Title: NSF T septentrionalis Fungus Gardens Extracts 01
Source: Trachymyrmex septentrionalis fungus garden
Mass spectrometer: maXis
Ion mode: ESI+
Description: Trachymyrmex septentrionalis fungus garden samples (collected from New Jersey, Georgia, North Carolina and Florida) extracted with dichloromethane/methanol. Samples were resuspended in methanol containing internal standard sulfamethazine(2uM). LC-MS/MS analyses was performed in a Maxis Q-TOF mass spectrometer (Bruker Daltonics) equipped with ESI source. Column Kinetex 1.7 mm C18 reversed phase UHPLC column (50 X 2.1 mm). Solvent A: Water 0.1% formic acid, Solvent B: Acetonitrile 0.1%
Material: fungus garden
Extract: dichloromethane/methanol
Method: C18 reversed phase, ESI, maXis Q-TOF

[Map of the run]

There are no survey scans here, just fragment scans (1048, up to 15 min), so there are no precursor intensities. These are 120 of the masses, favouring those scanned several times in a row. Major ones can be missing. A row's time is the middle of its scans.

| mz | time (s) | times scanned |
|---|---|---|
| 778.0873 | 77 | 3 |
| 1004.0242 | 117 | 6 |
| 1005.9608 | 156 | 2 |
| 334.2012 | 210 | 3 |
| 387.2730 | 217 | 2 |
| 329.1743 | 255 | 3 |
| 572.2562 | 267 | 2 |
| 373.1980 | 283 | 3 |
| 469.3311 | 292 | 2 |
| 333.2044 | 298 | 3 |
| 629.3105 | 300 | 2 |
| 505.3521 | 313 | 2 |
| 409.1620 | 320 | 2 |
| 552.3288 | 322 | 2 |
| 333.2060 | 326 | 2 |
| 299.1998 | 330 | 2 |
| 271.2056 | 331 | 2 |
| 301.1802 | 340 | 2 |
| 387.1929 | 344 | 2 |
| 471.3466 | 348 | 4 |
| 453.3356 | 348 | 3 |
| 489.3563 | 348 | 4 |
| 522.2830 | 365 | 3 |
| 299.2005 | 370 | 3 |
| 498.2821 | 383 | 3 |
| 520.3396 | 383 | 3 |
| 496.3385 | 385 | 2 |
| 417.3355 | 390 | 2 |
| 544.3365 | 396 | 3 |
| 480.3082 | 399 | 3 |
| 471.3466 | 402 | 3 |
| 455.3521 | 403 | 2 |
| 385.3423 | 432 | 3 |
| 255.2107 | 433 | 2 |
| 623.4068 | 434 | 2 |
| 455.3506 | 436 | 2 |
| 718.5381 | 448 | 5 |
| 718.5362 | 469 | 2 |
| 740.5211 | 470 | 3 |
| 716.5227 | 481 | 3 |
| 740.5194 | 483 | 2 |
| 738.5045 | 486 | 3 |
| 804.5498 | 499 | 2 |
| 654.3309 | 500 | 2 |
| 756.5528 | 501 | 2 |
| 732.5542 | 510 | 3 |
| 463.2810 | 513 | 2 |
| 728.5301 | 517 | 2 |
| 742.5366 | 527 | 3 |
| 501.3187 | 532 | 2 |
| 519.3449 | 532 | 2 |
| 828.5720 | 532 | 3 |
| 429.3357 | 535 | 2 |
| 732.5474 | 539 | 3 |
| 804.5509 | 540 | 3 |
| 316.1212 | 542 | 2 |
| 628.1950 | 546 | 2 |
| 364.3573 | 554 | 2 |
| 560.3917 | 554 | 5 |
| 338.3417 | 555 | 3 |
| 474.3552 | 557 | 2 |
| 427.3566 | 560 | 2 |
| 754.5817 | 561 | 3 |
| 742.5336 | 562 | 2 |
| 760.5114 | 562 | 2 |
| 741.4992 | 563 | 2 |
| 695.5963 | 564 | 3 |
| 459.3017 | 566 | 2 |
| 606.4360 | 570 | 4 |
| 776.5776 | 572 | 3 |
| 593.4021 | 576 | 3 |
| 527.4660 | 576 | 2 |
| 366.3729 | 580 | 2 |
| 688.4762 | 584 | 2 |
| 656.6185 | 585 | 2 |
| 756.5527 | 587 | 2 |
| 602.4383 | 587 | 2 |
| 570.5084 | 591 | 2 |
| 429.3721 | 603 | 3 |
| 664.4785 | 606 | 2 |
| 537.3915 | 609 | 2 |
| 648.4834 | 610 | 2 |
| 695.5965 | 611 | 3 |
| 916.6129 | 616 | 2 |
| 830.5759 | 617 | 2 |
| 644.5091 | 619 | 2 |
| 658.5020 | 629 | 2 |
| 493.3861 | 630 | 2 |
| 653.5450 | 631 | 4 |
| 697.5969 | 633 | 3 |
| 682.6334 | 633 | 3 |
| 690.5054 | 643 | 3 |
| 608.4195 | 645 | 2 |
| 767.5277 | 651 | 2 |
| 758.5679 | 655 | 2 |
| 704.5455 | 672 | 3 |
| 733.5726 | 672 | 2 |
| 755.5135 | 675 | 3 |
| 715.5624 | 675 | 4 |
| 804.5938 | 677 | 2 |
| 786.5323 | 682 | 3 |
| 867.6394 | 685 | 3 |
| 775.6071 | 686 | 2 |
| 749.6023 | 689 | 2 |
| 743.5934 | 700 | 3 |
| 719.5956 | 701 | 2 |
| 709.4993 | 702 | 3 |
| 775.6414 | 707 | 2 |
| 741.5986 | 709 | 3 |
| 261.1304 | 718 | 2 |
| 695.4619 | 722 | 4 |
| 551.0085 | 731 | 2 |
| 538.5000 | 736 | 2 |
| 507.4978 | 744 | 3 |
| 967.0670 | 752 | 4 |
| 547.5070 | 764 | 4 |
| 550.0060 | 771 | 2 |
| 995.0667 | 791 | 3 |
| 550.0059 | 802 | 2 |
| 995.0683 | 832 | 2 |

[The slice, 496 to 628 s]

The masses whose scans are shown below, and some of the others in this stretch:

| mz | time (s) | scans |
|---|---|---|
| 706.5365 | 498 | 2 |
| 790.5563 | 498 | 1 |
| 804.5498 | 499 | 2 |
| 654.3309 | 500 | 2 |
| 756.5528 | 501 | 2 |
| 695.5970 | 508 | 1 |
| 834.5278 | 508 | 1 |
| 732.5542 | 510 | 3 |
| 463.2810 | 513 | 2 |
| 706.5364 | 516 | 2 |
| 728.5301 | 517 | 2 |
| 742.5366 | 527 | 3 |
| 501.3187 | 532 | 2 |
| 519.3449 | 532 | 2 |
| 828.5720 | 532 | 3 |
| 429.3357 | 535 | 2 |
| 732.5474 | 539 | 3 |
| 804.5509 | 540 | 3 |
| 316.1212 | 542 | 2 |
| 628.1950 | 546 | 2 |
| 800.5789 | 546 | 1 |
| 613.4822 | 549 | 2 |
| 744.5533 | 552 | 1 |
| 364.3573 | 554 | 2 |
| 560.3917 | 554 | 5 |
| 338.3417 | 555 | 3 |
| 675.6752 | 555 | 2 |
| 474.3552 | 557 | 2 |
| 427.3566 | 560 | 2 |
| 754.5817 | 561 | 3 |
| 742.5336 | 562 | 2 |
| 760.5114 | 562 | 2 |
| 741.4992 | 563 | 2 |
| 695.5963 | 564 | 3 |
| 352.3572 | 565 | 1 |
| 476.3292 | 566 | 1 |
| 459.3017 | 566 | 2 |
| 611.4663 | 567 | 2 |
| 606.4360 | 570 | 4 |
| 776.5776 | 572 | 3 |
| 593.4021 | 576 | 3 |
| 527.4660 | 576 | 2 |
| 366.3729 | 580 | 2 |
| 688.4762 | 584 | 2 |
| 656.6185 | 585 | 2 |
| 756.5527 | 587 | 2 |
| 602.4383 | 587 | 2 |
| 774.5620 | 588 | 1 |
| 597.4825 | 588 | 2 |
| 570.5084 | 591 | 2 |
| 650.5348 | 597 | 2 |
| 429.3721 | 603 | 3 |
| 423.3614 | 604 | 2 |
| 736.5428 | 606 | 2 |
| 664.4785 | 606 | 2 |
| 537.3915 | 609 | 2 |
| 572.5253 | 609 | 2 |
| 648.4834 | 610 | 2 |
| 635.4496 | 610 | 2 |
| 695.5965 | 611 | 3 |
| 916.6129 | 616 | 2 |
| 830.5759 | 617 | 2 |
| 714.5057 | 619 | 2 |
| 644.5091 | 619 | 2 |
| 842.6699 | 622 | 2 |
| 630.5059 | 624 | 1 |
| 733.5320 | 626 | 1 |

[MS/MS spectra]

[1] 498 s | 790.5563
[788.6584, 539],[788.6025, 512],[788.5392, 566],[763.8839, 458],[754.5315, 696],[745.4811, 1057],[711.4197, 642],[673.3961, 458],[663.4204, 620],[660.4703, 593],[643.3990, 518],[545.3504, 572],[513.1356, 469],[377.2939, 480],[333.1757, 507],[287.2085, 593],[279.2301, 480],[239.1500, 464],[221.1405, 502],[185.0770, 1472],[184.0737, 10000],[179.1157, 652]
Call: Best ion formula, uncertain: C42H81NO10P+. (p = 0.57).
Assigned peaks: 184.0737: C5H15NO4P+; 663.4204: C34H64O10P+

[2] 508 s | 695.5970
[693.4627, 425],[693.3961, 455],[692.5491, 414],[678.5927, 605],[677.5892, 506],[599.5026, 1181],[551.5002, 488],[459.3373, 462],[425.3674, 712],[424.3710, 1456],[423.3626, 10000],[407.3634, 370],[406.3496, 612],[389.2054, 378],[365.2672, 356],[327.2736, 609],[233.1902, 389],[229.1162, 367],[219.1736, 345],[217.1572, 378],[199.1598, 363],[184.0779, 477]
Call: Best ion formula, uncertain: C46H79O4+. (p = 0.77).
Assigned peaks: 423.3626: C30H47O+; 424.3710: C30H48O+•; 551.5002: C35H67O4+; 599.5026: C39H67O4+ (loss of C7H12); 677.5892: C46H77O3+ (loss of H2O)

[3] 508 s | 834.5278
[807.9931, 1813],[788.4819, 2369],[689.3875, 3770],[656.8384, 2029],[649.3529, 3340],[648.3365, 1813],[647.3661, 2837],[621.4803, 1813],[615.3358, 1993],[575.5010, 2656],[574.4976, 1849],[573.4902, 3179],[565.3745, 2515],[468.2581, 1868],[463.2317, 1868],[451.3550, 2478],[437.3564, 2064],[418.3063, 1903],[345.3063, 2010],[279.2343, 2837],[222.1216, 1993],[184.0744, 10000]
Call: Best ion formula, uncertain: C44H78NNaO10P+. This scan alone may not settle the call.

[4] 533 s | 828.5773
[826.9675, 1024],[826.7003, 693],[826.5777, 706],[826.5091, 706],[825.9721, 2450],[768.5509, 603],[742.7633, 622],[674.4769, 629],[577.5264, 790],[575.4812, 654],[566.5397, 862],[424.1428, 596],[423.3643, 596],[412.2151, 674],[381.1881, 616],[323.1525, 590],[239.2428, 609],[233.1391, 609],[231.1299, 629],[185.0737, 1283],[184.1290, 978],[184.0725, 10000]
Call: Best ion formula, uncertain: C45H83NO10P+. This scan alone may not settle the call. (p = 0.70).
Assigned peaks: 184.0725: C5H15NO4P+; 233.1391: C11H21O5+; 575.4812: C33H68O5P+; 674.4769: C36H69NO8P+; 768.5509: C43H79NO8P+ (loss of C2H4O2)

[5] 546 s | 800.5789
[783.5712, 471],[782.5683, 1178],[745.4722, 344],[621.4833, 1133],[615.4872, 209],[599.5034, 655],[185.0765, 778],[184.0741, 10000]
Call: Tentatively the lipid PC 36:3;O (C44H82NO9P, [M+H]+). This scan alone may not settle the call. (p = 0.69).
Assigned peaks: 184.0741: C5H15NO4P+; 599.5034: C39H67O4+; 621.4833: C34H70O7P+; 782.5683: C44H81NO8P+ (loss of H2O)

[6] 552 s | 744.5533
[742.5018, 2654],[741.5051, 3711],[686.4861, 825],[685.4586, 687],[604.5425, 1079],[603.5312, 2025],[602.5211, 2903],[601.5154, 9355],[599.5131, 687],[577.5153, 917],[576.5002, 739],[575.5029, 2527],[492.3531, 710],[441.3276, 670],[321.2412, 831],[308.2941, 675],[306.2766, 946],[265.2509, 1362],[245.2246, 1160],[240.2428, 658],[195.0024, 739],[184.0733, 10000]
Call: Best ion formula, uncertain: C41H79NO8P+.

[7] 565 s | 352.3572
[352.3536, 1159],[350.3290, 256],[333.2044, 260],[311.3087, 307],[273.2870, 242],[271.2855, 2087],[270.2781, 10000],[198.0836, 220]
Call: Best ion formula, uncertain: C23H46NO+. (p = 0.59).
Assigned peaks: 270.2781: C17H36NO+ (loss of C6H10); 352.3536: precursor
Structure candidates for C23H45NO [M+H]+, most likely first: 0.35 N-cyclohexylheptadecanamide, CCCCCCCCCCCCCCCCC(=O)NC1CCCCC1; 0.65 something else

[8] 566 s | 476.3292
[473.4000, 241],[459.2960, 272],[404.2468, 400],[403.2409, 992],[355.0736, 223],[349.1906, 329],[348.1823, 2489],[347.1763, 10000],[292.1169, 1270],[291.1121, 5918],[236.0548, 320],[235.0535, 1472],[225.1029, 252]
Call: [M+NH4]+ of C28H43O3P; best candidate, uncertain: bis(2,4-ditert-butylphenyl) hydrogen phosphite, CC(C)(C)c1ccc(OP(O)Oc2ccc(C(C)(C)C)cc2C(C)(C)C)c(C(C)(C)C)c1.

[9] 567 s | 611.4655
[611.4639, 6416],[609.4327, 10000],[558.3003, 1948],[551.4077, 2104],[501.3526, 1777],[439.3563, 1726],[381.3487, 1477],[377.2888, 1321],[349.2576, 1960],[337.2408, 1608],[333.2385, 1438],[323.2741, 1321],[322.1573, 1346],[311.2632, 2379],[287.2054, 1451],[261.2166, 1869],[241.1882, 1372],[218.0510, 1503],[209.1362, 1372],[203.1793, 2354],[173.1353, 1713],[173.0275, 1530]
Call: Best ion formula, uncertain: C39H63O5+. This scan alone may not settle the call. Some main peaks are unassigned, so the spectrum may be mixed.

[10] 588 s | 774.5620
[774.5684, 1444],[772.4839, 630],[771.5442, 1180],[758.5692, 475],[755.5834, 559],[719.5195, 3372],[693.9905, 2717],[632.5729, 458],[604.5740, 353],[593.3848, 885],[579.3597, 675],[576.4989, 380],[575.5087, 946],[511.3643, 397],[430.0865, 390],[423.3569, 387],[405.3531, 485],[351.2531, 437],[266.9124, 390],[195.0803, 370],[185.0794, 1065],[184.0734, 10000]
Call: Tentatively the lipid PC 34:2;O (C42H80NO9P, [M+H]+). (p = 0.70).
Assigned peaks: 184.0734: C5H15NO4P+; 351.2531: C21H35O4+; 405.3531: C30H45+; 719.5195: C39H76O9P+ (loss of C3H5N); 774.5684: precursor

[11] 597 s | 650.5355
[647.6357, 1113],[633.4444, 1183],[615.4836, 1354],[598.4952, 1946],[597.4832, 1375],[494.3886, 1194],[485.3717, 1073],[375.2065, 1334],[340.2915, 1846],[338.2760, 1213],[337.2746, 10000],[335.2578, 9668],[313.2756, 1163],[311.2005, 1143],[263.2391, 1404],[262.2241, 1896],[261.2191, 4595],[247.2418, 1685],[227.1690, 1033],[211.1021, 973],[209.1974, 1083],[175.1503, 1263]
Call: Best ion formula, uncertain: C39H72NO6+.
Assigned peaks: 247.2418: C18H31+; 311.2005: C21H27O2+; 313.2756: C22H35N+•; 335.2578: C21H35O3+; 337.2746: C21H37O3+; 598.4952: C39H66O4+•

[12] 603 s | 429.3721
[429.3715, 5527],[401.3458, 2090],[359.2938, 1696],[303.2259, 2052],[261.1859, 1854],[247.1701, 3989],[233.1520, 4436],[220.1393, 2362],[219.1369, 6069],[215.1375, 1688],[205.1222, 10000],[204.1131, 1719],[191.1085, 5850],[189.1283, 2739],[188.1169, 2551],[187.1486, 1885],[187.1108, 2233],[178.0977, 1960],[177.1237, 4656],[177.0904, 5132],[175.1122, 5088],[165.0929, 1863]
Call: Ion formula C29H49O2+; adduct and structure open.

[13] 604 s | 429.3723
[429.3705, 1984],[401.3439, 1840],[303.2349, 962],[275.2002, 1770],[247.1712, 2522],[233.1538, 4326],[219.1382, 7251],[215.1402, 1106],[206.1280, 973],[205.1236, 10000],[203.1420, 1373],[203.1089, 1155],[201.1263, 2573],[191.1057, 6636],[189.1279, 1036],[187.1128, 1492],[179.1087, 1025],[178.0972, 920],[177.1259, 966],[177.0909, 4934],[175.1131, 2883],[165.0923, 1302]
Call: Ion formula C29H49O2+; adduct and structure open. This scan alone may not settle the call. (p = 0.94).
Assigned peaks: 177.0909: C11H13O2+; 189.1279: C13H17O+; 191.1057: C12H15O2+; 201.1263: C14H17O+; 203.1420: C14H19O+; 219.1382: C14H19O2+; 233.1538: C15H21O2+; 275.2002: C18H27O2+; 429.3705: precursor

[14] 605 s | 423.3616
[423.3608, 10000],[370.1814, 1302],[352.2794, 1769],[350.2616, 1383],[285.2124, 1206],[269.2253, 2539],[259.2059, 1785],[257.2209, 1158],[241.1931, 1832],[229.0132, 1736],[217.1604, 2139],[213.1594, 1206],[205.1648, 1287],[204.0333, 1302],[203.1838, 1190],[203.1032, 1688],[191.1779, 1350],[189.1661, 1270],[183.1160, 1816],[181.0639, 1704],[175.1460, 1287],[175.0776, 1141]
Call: Best ion formula, uncertain: C30H47O+.

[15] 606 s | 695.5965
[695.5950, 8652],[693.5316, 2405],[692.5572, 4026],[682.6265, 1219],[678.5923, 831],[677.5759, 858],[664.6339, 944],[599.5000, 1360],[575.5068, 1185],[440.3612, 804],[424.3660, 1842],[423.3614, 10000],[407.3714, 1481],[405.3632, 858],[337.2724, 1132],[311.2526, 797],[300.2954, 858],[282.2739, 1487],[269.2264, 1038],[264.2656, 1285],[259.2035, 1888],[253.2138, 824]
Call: Best ion formula, uncertain: C46H79O4+.

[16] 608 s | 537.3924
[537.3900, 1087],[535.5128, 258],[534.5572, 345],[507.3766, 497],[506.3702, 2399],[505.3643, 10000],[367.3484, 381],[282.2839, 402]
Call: Best ion formula, uncertain: C33H54NaO4+. (p = 0.62).
Assigned peaks: 505.3643: C32H50NaO3+ (loss of CH4O); 537.3900: precursor

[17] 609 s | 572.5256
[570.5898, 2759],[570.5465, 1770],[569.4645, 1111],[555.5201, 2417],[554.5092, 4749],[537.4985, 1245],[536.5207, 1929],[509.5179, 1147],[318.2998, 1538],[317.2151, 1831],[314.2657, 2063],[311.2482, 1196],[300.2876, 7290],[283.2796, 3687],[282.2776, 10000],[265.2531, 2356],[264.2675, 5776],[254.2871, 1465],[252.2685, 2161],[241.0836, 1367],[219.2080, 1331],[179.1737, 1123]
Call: Tentatively the lipid Cer 34:0;O4 (C34H69NO5, [M+H]+).

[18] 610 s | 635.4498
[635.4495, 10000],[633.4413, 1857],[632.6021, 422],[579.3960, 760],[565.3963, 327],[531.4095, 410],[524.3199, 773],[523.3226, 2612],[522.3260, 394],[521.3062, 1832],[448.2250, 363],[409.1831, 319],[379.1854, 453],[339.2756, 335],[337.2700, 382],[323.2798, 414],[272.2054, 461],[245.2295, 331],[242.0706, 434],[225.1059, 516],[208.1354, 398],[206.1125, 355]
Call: Best ion formula, uncertain: C35H64NaO8+. This ion alone may not settle the call.

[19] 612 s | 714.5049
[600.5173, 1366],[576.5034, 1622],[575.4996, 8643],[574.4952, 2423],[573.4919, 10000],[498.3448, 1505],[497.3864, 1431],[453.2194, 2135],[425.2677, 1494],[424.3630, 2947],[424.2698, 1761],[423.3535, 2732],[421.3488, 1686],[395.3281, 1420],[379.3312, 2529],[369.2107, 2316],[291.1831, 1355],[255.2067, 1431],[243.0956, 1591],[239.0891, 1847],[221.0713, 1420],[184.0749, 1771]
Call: Best ion formula, uncertain: C39H73NO8P+. This scan alone may not settle the call.

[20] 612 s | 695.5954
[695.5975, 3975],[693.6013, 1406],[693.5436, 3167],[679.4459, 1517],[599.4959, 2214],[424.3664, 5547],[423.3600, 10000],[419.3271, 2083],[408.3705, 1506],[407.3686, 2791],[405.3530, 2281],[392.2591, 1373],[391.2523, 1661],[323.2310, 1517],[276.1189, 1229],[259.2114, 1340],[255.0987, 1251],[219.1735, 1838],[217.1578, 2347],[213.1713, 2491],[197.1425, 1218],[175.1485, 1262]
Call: Best ion formula, uncertain: C46H79O4+. Some main peaks are unassigned, so the spectrum may be mixed.

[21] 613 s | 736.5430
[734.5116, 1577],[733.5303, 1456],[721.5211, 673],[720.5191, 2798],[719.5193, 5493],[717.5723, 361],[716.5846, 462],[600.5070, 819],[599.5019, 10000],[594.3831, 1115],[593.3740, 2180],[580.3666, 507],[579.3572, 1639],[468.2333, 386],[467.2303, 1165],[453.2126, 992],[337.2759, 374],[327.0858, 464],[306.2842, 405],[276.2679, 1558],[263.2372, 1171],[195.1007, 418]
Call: Candidate ion formulas, none certain: C39H75N3NaO8+, score 0.85. If right, neutral C39H75N3O8, [M+Na]+. If C39H75N3NaO8+: peaks explained: 719.5193 C39H72N2NaO8+, 599.5019 C37H68NaO4+, 593.3740 C30H54N2NaO8+, 276.2679 C19H34N+, 263.2372 C18H31O+, 195.1007 C11H15O3+.

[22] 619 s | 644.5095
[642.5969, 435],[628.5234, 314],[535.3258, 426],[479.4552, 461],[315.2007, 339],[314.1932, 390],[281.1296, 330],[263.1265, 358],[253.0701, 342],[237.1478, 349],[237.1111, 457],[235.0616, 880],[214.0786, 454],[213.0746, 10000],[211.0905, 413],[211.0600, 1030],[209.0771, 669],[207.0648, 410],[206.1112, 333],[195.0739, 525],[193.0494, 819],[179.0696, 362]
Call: Best ion formula, uncertain: C36H70NO8+. This scan alone may not settle the call. (p = 0.69).
Assigned peaks: 193.0494: C10H9O4+; 207.0648: C11H11O4+; 211.0600: C10H11O5+; 213.0746: C10H13O5+; 237.1111: C13H17O4+

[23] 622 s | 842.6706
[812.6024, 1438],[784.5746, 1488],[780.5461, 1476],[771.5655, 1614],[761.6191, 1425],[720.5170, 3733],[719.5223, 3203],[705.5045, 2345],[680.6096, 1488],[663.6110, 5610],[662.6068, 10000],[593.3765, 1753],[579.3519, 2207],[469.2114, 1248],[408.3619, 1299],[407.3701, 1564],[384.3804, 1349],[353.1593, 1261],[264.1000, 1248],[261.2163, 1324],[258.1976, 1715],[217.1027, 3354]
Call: Likely formula C48H91NO10 ([M+H]+, ion C48H92NO10+).

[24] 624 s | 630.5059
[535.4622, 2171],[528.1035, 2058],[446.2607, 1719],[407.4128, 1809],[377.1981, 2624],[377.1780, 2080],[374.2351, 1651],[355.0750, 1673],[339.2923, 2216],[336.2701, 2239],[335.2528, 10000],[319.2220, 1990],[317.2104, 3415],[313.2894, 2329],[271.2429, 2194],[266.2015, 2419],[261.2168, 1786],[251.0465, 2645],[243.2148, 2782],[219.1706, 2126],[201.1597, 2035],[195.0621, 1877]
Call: Best ion formula, uncertain: C39H68NO5+. This scan alone may not settle the call.

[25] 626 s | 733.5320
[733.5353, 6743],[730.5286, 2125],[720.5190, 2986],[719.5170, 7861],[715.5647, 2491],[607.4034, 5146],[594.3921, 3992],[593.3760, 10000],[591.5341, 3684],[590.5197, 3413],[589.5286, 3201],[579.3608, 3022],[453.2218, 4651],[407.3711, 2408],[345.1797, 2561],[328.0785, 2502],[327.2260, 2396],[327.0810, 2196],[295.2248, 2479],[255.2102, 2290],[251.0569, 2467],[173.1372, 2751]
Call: Candidate ion formulas, none certain: C40H74N2NaO8+, score 0.08.

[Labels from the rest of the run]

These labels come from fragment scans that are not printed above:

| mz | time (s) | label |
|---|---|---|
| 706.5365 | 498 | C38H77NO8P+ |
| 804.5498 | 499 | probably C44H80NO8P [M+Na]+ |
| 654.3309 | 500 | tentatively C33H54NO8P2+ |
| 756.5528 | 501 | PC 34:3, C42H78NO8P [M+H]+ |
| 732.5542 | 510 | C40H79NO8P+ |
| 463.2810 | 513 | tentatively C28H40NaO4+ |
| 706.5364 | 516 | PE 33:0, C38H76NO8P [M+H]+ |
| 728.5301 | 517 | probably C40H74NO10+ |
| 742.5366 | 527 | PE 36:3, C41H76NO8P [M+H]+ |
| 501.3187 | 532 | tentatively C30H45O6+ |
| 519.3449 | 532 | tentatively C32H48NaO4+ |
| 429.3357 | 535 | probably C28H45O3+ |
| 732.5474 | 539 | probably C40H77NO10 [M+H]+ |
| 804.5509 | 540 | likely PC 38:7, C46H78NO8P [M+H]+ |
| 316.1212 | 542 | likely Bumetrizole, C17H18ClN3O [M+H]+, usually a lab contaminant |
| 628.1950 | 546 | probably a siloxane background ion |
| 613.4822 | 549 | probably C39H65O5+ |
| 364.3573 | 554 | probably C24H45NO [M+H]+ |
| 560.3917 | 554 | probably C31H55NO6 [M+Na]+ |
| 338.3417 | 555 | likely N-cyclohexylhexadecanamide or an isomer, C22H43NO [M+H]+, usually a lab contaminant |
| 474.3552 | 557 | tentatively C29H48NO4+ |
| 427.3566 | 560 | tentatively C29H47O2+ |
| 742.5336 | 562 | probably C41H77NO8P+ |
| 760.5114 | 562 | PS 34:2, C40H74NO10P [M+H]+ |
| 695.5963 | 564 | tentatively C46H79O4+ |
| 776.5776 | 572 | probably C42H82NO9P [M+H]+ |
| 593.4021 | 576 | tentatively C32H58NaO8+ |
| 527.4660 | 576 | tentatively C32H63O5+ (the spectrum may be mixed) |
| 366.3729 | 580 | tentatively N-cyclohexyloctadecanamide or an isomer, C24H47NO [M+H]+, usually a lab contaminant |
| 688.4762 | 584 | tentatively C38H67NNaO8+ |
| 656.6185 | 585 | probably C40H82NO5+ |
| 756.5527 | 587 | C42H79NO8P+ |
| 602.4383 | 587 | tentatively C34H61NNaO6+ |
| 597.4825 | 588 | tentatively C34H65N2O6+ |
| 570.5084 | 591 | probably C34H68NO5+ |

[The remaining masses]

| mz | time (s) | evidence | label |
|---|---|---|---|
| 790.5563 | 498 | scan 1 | tentatively C42H81NO10P+ |
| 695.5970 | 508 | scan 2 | tentatively C46H79O4+ |
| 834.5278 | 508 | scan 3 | tentatively C44H78NNaO10P+ |
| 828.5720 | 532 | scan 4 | tentatively C45H83NO10P+ |
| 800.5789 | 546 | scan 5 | tentatively PC 36:3;O, C44H82NO9P [M+H]+ |
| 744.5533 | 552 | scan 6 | tentatively C41H79NO8P+ |
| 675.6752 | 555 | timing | probably [2M+H]+ of the molecule that gives 338.3417 (likely N-cyclohexylhexadecanamide or an isomer), usually a lab contaminant |
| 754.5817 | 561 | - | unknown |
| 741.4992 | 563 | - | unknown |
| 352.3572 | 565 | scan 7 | tentatively C23H46NO+ |
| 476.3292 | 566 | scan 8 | tentatively bis(2,4-ditert-butylphenyl) hydrogen phosphite, C28H43O3P [M+NH4]+, usually a lab contaminant |
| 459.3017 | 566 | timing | probably [M+H]+ of the molecule that gives 476.3292 (C28H43O3P), usually a lab contaminant |
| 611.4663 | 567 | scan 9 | tentatively C39H63O5+ (the spectrum may be mixed) |
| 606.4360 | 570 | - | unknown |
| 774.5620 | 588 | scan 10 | tentatively PC 34:2;O, C42H80NO9P [M+H]+ |
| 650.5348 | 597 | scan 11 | tentatively C39H72NO6+ |
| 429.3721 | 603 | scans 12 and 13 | probably C29H49O2+ |
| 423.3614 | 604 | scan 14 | tentatively C30H47O+ |
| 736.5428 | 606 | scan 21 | unknown |
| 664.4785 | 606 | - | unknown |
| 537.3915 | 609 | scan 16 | tentatively C33H54NaO4+ |
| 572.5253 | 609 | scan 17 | tentatively Cer 34:0;O4, C34H69NO5 [M+H]+ |
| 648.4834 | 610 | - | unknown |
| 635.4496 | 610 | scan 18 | tentatively C35H64NaO8+ |
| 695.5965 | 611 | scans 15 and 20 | tentatively C46H79O4+ |
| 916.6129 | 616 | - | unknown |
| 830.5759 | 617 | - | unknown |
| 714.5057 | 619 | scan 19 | tentatively C39H73NO8P+ |
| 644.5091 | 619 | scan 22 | tentatively C36H70NO8+ |
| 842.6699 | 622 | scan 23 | probably C48H91NO10 [M+H]+ |
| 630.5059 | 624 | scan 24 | tentatively C39H68NO5+ |
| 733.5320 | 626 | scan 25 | unknown |

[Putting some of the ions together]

- At 555 s, 2 masses probably come from one molecule, likely N-cyclohexylhexadecanamide or an isomer (C22H43NO), usually a lab contaminant: 338.3417 [M+H]+ and 675.6752 [2M+H]+.
- At 566 s, 2 masses probably come from one molecule, tentatively bis(2,4-ditert-butylphenyl) hydrogen phosphite (C28H43O3P), usually a lab contaminant: 476.3292 [M+NH4]+ and 459.3017 [M+H]+.